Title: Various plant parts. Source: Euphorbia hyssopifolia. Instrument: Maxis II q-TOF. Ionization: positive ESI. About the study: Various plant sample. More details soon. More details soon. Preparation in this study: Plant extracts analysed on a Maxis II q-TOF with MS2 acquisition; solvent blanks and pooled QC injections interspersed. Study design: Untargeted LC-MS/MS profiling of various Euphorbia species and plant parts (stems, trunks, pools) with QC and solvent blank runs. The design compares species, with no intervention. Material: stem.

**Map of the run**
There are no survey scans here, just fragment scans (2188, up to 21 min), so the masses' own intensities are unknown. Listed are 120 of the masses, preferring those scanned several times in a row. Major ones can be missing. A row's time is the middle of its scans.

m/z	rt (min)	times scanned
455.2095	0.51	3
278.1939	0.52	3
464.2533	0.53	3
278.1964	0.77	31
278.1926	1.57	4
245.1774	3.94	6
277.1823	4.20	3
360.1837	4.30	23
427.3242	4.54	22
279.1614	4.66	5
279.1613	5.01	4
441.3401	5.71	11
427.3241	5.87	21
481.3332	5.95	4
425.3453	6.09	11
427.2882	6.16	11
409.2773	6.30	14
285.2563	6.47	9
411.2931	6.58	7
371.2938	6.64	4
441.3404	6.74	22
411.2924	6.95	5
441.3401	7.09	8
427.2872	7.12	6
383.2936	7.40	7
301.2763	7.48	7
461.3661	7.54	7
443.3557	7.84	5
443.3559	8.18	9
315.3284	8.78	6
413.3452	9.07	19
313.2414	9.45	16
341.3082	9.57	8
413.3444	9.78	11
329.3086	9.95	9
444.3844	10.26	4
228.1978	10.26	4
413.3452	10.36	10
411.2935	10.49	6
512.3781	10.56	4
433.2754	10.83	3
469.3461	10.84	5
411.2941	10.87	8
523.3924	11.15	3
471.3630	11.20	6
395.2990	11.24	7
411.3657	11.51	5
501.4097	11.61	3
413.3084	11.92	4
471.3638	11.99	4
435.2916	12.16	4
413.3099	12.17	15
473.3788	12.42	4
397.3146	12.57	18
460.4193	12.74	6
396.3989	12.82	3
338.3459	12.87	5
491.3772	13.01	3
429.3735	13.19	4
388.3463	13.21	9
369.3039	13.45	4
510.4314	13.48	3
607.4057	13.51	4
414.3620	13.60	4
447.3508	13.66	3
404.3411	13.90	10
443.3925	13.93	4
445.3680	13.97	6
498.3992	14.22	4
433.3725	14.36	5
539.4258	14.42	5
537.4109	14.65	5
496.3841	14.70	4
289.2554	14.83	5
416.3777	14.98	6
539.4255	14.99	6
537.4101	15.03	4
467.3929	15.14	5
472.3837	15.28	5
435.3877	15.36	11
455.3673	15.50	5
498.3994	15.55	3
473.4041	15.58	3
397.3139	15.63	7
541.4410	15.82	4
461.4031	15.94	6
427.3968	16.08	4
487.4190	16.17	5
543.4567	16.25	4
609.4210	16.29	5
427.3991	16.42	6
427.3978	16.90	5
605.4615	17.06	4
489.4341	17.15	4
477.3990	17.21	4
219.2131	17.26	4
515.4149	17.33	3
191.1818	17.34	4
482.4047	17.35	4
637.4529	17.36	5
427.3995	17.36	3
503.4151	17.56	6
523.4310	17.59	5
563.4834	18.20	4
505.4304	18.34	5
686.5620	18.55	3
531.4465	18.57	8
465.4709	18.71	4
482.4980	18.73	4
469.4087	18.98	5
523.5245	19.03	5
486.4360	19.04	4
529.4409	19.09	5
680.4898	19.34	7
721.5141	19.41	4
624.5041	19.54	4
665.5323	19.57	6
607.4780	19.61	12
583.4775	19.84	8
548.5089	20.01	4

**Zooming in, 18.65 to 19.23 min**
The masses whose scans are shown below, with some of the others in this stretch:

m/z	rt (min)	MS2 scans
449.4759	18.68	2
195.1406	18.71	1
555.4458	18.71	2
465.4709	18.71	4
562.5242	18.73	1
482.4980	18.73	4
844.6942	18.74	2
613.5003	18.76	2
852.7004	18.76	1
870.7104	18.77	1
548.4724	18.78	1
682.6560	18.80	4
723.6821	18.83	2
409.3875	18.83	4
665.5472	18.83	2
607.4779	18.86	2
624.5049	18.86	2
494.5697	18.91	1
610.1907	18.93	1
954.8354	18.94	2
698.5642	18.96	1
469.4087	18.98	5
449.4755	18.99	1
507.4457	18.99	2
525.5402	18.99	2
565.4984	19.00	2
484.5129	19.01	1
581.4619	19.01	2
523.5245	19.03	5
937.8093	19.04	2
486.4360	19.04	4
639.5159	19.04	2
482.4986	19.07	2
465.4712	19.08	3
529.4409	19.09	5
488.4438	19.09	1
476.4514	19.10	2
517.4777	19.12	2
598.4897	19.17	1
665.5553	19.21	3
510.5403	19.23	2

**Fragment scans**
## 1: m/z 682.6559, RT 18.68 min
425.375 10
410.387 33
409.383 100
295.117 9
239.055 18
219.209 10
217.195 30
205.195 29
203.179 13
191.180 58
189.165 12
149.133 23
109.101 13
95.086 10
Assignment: Ion C46H84NO2+, likely [M+NH4]+ of C46H80O2; structure open. (p = 0.91).
Peak assignments: 95.086: C7H11+ | 109.101: C8H13+ | 189.165: C14H21+ | 191.180: C14H23+ | 203.179: C15H23+ | 205.195: C15H25+ | 217.195: C16H25+ | 219.209: C16H27+ | 409.383: C30H49+ | 425.375: C30H49O+

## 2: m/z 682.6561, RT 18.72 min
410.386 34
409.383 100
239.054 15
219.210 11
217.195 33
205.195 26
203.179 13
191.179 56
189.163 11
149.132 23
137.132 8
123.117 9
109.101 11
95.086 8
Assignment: Ion C46H84NO2+, likely [M+NH4]+ of C46H80O2; structure open. (p = 0.92).
Peak assignments: 95.086: C7H11+ | 109.101: C8H13+ | 137.132: C10H17+ | 189.163: C14H21+ | 191.179: C14H23+ | 203.179: C15H23+ | 205.195: C15H25+ | 217.195: C16H25+ | 219.210: C16H27+ | 409.383: C30H49+

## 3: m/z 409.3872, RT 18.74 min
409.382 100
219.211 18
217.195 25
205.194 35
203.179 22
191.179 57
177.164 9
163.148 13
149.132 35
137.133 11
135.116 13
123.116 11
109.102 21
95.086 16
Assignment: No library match. Formula candidates: C30H49+ 0.36; C27H53S+ 0.29. Fragments with one fitting formula: 109.102 C8H13+.

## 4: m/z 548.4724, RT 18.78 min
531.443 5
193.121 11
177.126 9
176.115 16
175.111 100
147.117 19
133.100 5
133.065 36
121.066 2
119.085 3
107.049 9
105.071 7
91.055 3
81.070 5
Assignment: Ion C34H62NO4+, likely [M+NH4]+ of C34H58O4; structure open. (p = 0.87).
Peak assignments: 81.070: C6H9+ | 105.071: C8H9+ | 107.049: C7H7O+ | 133.065: C9H9O+ | 133.100: C10H13+ | 175.111: C12H15O+ | 177.126: C12H17O+ | 193.121: C12H17O2+ | 531.443: C34H59O4+ (NH3 lost)

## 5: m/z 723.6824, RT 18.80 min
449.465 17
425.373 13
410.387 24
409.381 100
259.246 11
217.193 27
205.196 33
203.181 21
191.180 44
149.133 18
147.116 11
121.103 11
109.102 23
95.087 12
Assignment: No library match. No confident formula. Fragments with one fitting formula: 95.087 C7H11+.

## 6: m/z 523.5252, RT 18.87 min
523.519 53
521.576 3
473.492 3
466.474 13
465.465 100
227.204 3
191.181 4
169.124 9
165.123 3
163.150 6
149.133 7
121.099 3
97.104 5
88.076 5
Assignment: Best ion formula, uncertain: C33H67N2O2+. This ion alone may not settle the call. (p = 0.60).
Peak assignments: 88.076: C4H10NO+ | 163.150: C12H19+ | 169.124: C10H17O2+ | 465.465: C31H61O2+ (C2H6N2 lost) | 523.519: precursor

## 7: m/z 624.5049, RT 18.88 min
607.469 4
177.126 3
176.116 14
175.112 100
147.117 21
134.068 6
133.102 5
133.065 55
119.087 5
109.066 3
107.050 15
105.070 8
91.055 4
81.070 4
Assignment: Best ion formula, uncertain: C40H66NO4+. (p = 0.61).
Peak assignments: 91.055: C7H7+ | 105.070: C8H9+ | 107.050: C7H7O+ | 119.087: C9H11+ | 133.065: C9H9O+ | 133.102: C10H13+ | 175.112: C12H15O+

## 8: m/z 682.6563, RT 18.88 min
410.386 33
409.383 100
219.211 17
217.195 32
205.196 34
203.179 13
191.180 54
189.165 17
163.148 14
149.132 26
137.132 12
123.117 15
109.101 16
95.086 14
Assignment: Ion C46H84NO2+, likely [M+NH4]+ of C46H80O2; structure open. (p = 0.93).
Peak assignments: 95.086: C7H11+ | 109.101: C8H13+ | 137.132: C10H17+ | 163.148: C12H19+ | 189.165: C14H21+ | 191.180: C14H23+ | 203.179: C15H23+ | 205.196: C15H25+ | 217.195: C16H25+ | 219.211: C16H27+ | 409.383: C30H49+

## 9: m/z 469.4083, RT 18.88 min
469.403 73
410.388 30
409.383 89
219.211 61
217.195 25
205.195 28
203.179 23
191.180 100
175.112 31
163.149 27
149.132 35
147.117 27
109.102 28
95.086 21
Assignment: Composition C32H53O2+; not identified further. (p = 0.99). Class: Prenol lipids.
Peak assignments: 95.086: C7H11+ | 109.102: C8H13+ | 163.149: C12H19+ | 175.112: C12H15O+ | 191.180: C14H23+ | 203.179: C15H23+ | 205.195: C15H25+ | 217.195: C16H25+ | 219.211: C16H27+ | 409.383: C30H49+ (C2H4O2 lost) | 469.403: precursor

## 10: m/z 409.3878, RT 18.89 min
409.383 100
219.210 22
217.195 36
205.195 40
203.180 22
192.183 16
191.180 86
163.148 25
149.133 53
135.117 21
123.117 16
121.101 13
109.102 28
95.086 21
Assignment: Best ion formula, uncertain: C30H49+. This scan alone may not settle the call. (p = 0.78).
Peak assignments: 95.086: C7H11+ | 109.102: C8H13+ | 135.117: C10H15+ | 163.148: C12H19+ | 191.180: C14H23+ | 203.180: C15H23+ | 205.195: C15H25+ | 217.195: C16H25+ | 219.210: C16H27+ | 409.383: precursor

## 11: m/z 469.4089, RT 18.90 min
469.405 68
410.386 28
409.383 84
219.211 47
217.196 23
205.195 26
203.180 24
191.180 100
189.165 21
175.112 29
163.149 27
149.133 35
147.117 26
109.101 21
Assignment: Ion C32H53O2+, likely [M+H]+ of C32H52O2; structure open. (p = 0.73). Class: Prenol lipids.
Chance of each structure for C32H52O2 [M+H]+: beta-amyrin acetate, CC(=O)OC1CCC2(C)C(CCC3(C)C2CC=C2C4CC(C)(C)CCC4(C)CCC23C)C1(C)C: 0.07 | CC(=O)OC1CCC2(C)C(CCC3(C)C2CC=C2C4C(C)C(C)CCC4(C)CCC23C)C1(C)C: 0.07 | something else: 0.86
Peak assignments: 109.101: C8H13+ | 163.149: C12H19+ | 175.112: C12H15O+ | 189.165: C14H21+ | 191.180: C14H23+ | 203.180: C15H23+ | 205.195: C15H25+ | 217.196: C16H25+ | 219.211: C16H27+ | 409.383: C30H49+ (C2H4O2 lost) | 469.405: precursor

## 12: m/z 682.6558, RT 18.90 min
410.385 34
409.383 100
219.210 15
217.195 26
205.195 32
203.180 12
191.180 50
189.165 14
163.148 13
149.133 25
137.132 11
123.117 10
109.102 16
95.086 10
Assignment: Ion C46H84NO2+, likely [M+NH4]+ of C46H80O2; structure open. (p = 0.93).
Peak assignments: 95.086: C7H11+ | 109.102: C8H13+ | 137.132: C10H17+ | 163.148: C12H19+ | 189.165: C14H21+ | 191.180: C14H23+ | 203.180: C15H23+ | 205.195: C15H25+ | 217.195: C16H25+ | 219.210: C16H27+ | 409.383: C30H49+

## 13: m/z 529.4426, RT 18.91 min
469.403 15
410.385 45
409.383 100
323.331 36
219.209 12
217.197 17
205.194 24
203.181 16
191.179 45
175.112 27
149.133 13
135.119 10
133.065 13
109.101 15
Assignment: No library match. No confident formula.

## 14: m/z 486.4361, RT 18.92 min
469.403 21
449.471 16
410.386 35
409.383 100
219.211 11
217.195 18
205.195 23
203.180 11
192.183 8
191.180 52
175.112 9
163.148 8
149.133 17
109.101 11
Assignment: Comes out with scan 11, and together they fit one molecule, C32H52O2, as [M+H]+ there and [M+NH4]+ here. The ion is then C32H56NO2+.
Chance of each structure for C32H52O2 [M+NH4]+: lupeol acetate, C=C(C)C1CCC2(C)CCC3(C)C(CCC4C5(C)CCC(OC(C)=O)C(C)(C)C5CCC43C)C12: 0.18 | taraxasterol acetate, C=C1CCC2(C)CCC3(C)C(CCC4C5(C)CCC(OC(C)=O)C(C)(C)C5CCC43C)C2C1C: 0.12 | Germanicol acetate, CC(=O)OC1CCC2(C)C(CCC3(C)C2CCC2C4=CC(C)(C)CCC4(C)CCC23C)C1(C)C: 0.09 | something else: 0.61
Peak assignments: 109.101: C8H13+ | 163.148: C12H19+ | 175.112: C12H15O+ | 191.180: C14H23+ | 203.180: C15H23+ | 205.195: C15H25+ | 217.195: C16H25+ | 219.211: C16H27+ | 409.383: C30H49+ (C2H7NO2 lost) | 469.403: C32H53O2+ (NH3 lost)

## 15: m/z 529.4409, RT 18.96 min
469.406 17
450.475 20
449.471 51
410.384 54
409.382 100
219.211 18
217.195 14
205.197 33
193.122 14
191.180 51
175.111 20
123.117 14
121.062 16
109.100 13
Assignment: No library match. No confident formula. Precursor loses HPO3 to 449.471.

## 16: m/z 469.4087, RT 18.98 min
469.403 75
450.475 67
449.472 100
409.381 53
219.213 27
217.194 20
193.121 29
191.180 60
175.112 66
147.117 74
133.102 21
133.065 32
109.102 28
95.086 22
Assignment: Ion C32H53O2+, likely [M+H]+ of C32H52O2; structure open. This scan alone may not settle the call. (p = 0.86).
Chance of each structure for C32H52O2 [M+H]+: taraxasterol acetate, C=C1CCC2(C)CCC3(C)C(CCC4C5(C)CCC(OC(C)=O)C(C)(C)C5CCC43C)C2C1C: 0.10 | beta-amyrin acetate, CC(=O)OC1CCC2(C)C(CCC3(C)C2CC=C2C4CC(C)(C)CCC4(C)CCC23C)C1(C)C: 0.05 | something else: 0.85
Peak assignments: 95.086: C7H11+ | 109.102: C8H13+ | 133.065: C9H9O+ | 133.102: C10H13+ | 175.112: C12H15O+ | 191.180: C14H23+ | 193.121: C12H17O2+ | 217.194: C16H25+ | 219.213: C16H27+ | 409.381: C30H49+ (C2H4O2 lost) | 469.403: precursor

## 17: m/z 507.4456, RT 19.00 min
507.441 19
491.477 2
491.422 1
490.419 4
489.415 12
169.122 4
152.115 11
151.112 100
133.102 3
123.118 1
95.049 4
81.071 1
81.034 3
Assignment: Best ion formula, uncertain: C32H59O4+. This ion alone may not settle the call. (p = 0.62).
Peak assignments: 151.112: C10H15O+ | 169.122: C10H17O2+ | 507.441: precursor

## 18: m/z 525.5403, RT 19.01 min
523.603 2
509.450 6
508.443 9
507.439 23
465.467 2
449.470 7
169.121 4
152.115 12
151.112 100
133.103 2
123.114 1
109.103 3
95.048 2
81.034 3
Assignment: Best ion formula, uncertain: C33H69N2O2+. This ion alone may not settle the call. (p = 0.83).
Peak assignments: 151.112: C10H15O+ | 169.121: C10H17O2+ | 449.470: C31H61O+ (C2H8N2O lost)

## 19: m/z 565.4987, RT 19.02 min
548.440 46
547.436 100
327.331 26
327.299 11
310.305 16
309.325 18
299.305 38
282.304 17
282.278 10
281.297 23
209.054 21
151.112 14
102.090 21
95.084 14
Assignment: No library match. No confident formula.

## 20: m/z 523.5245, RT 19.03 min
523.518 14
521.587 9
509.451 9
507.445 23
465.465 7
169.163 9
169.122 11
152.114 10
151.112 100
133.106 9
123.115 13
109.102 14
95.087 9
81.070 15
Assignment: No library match. No confident formula. Fragments with one fitting formula: 109.102 C8H13+, 95.087 C7H11+.

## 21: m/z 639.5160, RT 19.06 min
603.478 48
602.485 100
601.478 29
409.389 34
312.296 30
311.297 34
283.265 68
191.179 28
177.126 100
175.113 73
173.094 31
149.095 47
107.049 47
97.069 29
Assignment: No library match. No confident formula.

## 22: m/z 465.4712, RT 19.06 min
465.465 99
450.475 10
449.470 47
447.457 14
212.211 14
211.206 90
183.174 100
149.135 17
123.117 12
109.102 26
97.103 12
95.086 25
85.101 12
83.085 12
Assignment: Composition C31H61O2+; not identified further. (p = 0.94).
Peak assignments: 83.085: C6H11+ | 85.101: C6H13+ | 95.086: C7H11+ | 97.103: C7H13+ | 109.102: C8H13+ | 183.174: C12H23O+ | 211.206: C14H27O+ | 447.457: C31H59O+ (H2O lost) | 465.465: precursor

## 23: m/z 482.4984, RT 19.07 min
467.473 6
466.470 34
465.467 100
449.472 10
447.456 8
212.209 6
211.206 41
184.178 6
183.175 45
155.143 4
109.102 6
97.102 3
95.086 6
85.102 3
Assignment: Ion C31H64NO2+, likely [M+NH4]+ of C31H60O2; structure open. (p = 0.88). Class: Organooxygen compounds.
Peak assignments: 95.086: C7H11+ | 109.102: C8H13+ | 183.175: C12H23O+ | 211.206: C14H27O+ | 447.456: C31H59O+ (H2O + NH3 lost) | 465.467: C31H61O2+ (NH3 lost)

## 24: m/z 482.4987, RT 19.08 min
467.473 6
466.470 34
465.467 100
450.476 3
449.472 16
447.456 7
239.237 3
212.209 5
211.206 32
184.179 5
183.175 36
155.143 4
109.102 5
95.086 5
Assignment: Ion C31H64NO2+, likely [M+NH4]+ of C31H60O2; structure open. (p = 0.88). Class: Organooxygen compounds.
Peak assignments: 95.086: C7H11+ | 109.102: C8H13+ | 155.143: C10H19O+ | 183.175: C12H23O+ | 211.206: C14H27O+ | 447.456: C31H59O+ (H2O + NH3 lost) | 465.467: C31H61O2+ (NH3 lost)

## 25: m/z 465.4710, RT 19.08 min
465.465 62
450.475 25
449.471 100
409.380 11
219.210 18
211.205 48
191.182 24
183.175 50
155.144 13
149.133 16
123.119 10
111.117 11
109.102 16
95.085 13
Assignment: Appears at about the same time as scan 23, and together they fit one molecule, C31H60O2, as [M+NH4]+ there and [M+H]+ here. That would make the ion C31H61O2+.
Peak assignments: 95.085: C7H11+ | 109.102: C8H13+ | 111.117: C8H15+ | 155.144: C10H19O+ | 183.175: C12H23O+ | 211.205: C14H27O+ | 219.210: C16H27+ | 465.465: precursor

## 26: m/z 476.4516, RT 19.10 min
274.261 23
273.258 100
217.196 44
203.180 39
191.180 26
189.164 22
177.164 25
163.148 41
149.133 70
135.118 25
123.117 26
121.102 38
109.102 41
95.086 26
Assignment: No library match. Formula candidates: C31H58NO2+ 0.33. Fragments with one fitting formula: 135.118 C10H15+.

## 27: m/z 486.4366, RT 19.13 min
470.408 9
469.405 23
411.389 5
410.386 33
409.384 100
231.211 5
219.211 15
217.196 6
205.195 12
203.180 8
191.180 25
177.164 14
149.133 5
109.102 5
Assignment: This mass peaks at the same time as that of scan 11, and the two masses fit one molecule, C32H52O2, as [M+H]+ there and [M+NH4]+ here. That would make the ion C32H56NO2+.
Chance of each structure for C32H52O2 [M+NH4]+: lupeol acetate, C=C(C)C1CCC2(C)CCC3(C)C(CCC4C5(C)CCC(OC(C)=O)C(C)(C)C5CCC43C)C12: 0.19 | taraxasterol acetate, C=C1CCC2(C)CCC3(C)C(CCC4C5(C)CCC(OC(C)=O)C(C)(C)C5CCC43C)C2C1C: 0.12 | Germanicol acetate, CC(=O)OC1CCC2(C)C(CCC3(C)C2CCC2C4=CC(C)(C)CCC4(C)CCC23C)C1(C)C: 0.09 | something else: 0.60
Peak assignments: 109.102: C8H13+ | 177.164: C13H21+ | 191.180: C14H23+ | 203.180: C15H23+ | 205.195: C15H25+ | 217.196: C16H25+ | 219.211: C16H27+ | 231.211: C17H27+ | 409.384: C30H49+ (C2H7NO2 lost) | 469.405: C32H53O2+ (NH3 lost)

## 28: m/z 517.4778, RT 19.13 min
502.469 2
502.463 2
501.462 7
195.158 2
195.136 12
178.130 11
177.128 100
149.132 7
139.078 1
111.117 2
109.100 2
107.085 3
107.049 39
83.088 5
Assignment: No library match. Formula candidates: C31H65O5+ 0.11.

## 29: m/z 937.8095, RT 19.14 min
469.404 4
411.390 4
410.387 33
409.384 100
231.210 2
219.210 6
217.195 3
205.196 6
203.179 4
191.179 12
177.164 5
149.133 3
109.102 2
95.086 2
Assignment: This mass peaks at the same time as that of scan 11, and together they fit one molecule, C32H52O2, as [M+H]+ there and [2M+H]+ here. The ion is then C64H105O4+.
Chance of each structure for C32H52O2 [2M+H]+: CC(=O)OC1CCC2(C)C(CCC3(C)C2CC=C2C4C(C)C(C)CCC4(C)CCC23C)C1(C)C: 0.09 | beta-amyrin acetate, CC(=O)OC1CCC2(C)C(CCC3(C)C2CC=C2C4CC(C)(C)CCC4(C)CCC23C)C1(C)C: 0.06 | something else: 0.85
Peak assignments: 177.164: C13H21+ | 191.179: C14H23+ | 205.196: C15H25+ | 219.210: C16H27+ | 409.384: C30H49+

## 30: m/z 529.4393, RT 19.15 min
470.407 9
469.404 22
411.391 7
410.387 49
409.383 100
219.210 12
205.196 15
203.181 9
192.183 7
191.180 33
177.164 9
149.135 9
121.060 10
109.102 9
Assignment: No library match. Formula candidates: C33H57N2O3+ 0.17.

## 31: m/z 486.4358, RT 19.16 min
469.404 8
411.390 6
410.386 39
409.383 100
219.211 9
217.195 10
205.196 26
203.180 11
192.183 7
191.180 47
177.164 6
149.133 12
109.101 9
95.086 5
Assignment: This mass peaks at the same time as that of scan 11, and together they fit one molecule, C32H52O2, as [M+H]+ there and [M+NH4]+ here. So this ion is probably C32H56NO2+.
Chance of each structure for C32H52O2 [M+NH4]+: lupeol acetate, C=C(C)C1CCC2(C)CCC3(C)C(CCC4C5(C)CCC(OC(C)=O)C(C)(C)C5CCC43C)C12: 0.19 | taraxasterol acetate, C=C1CCC2(C)CCC3(C)C(CCC4C5(C)CCC(OC(C)=O)C(C)(C)C5CCC43C)C2C1C: 0.12 | Germanicol acetate, CC(=O)OC1CCC2(C)C(CCC3(C)C2CCC2C4=CC(C)(C)CCC4(C)CCC23C)C1(C)C: 0.09 | something else: 0.60
Peak assignments: 95.086: C7H11+ | 109.101: C8H13+ | 177.164: C13H21+ | 191.180: C14H23+ | 203.180: C15H23+ | 205.196: C15H25+ | 217.195: C16H25+ | 219.211: C16H27+ | 409.383: C30H49+ (C2H7NO2 lost) | 469.404: C32H53O2+ (NH3 lost)

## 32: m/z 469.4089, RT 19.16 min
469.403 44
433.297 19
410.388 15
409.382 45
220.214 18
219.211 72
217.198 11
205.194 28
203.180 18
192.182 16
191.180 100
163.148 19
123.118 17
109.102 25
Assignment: Composition C32H53O2+; not identified further. (p = 0.92). Class: Prenol lipids. This scan alone may not settle the call.
Chance of each structure for C32H52O2 [M+H]+: beta-amyrin acetate, CC(=O)OC1CCC2(C)C(CCC3(C)C2CC=C2C4CC(C)(C)CCC4(C)CCC23C)C1(C)C: 0.06 | CC(=O)OC1CCC2(C)C(CCC3(C)C2CC=C2C4C(C)C(C)CCC4(C)CCC23C)C1(C)C: 0.05 | something else: 0.89
Peak assignments: 109.102: C8H13+ | 163.148: C12H19+ | 191.180: C14H23+ | 203.180: C15H23+ | 205.194: C15H25+ | 219.211: C16H27+ | 409.382: C30H49+ (C2H4O2 lost) | 469.403: precursor

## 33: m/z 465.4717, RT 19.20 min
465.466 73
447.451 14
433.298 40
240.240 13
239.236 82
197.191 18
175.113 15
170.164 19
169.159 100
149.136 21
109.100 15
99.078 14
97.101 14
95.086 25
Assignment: Elutes with scan 23, and the two masses fit one molecule, C31H60O2, as [M+NH4]+ there and [M+H]+ here. The ion is then C31H61O2+.
Peak assignments: 95.086: C7H11+ | 97.101: C7H13+ | 109.100: C8H13+ | 169.159: C11H21O+ | 197.191: C13H25O+ | 239.236: C16H31O+ | 465.466: precursor

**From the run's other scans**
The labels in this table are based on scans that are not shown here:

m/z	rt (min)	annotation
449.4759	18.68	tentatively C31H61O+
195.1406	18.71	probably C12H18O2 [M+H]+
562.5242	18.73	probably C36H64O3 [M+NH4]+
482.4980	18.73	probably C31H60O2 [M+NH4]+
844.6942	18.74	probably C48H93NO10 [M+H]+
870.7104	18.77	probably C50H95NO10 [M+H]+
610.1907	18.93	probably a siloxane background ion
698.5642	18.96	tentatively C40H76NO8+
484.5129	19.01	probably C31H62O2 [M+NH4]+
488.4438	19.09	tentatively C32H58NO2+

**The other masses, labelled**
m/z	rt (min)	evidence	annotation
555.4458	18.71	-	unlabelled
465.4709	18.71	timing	probably [M+H]+ of the molecule that gives 482.4980 (C31H60O2)
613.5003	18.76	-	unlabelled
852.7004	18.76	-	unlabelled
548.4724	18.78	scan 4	probably C34H58O4 [M+NH4]+
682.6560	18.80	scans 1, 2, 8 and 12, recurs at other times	probably C46H80O2 [M+NH4]+ (perhaps background, or a peak's tail)
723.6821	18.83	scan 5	unlabelled
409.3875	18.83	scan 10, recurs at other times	tentatively C30H49+ (perhaps background, or a peak's tail)
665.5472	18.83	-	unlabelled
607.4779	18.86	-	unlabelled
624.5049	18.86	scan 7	tentatively C40H66NO4+
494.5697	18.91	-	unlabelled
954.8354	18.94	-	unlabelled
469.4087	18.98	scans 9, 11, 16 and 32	probably C32H52O2 [M+H]+
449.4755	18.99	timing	probably [M+H-H2O]+ of the molecule that gives 484.5129 (C31H62O2)
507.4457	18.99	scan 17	tentatively C32H59O4+
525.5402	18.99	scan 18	tentatively C33H69N2O2+
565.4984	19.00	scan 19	unlabelled
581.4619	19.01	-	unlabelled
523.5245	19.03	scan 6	tentatively C33H67N2O2+
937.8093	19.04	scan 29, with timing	probably [2M+H]+ of the molecule that gives 469.4087 (C32H52O2)
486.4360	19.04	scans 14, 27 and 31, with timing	probably [M+NH4]+ of the molecule that gives 469.4087 (C32H52O2)
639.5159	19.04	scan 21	unlabelled
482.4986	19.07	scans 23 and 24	probably C31H60O2 [M+NH4]+
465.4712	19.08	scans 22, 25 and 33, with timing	probably [M+H]+ of the molecule that gives 482.4986 (C31H60O2)
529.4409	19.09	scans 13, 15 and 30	unlabelled
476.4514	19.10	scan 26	unlabelled
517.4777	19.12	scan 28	unlabelled
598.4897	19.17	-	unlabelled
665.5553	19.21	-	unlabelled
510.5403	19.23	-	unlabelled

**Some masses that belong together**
- At 18.73 min, 2 masses probably come from one molecule, C31H60O2: 482.4980 [M+NH4]+ and 465.4709 [M+H]+.
- At 18.98 min, 3 masses probably come from one molecule, C32H52O2: 469.4087 [M+H]+, 486.4360 [M+NH4]+ and 937.8093 [2M+H]+.
- At 19.01 min, 2 masses probably come from one molecule, C31H62O2: 484.5129 [M+NH4]+ and 449.4755 [M+H-H2O]+.
- At 19.07 min, 2 masses probably come from one molecule, C31H60O2: 482.4986 [M+NH4]+ and 465.4712 [M+H]+.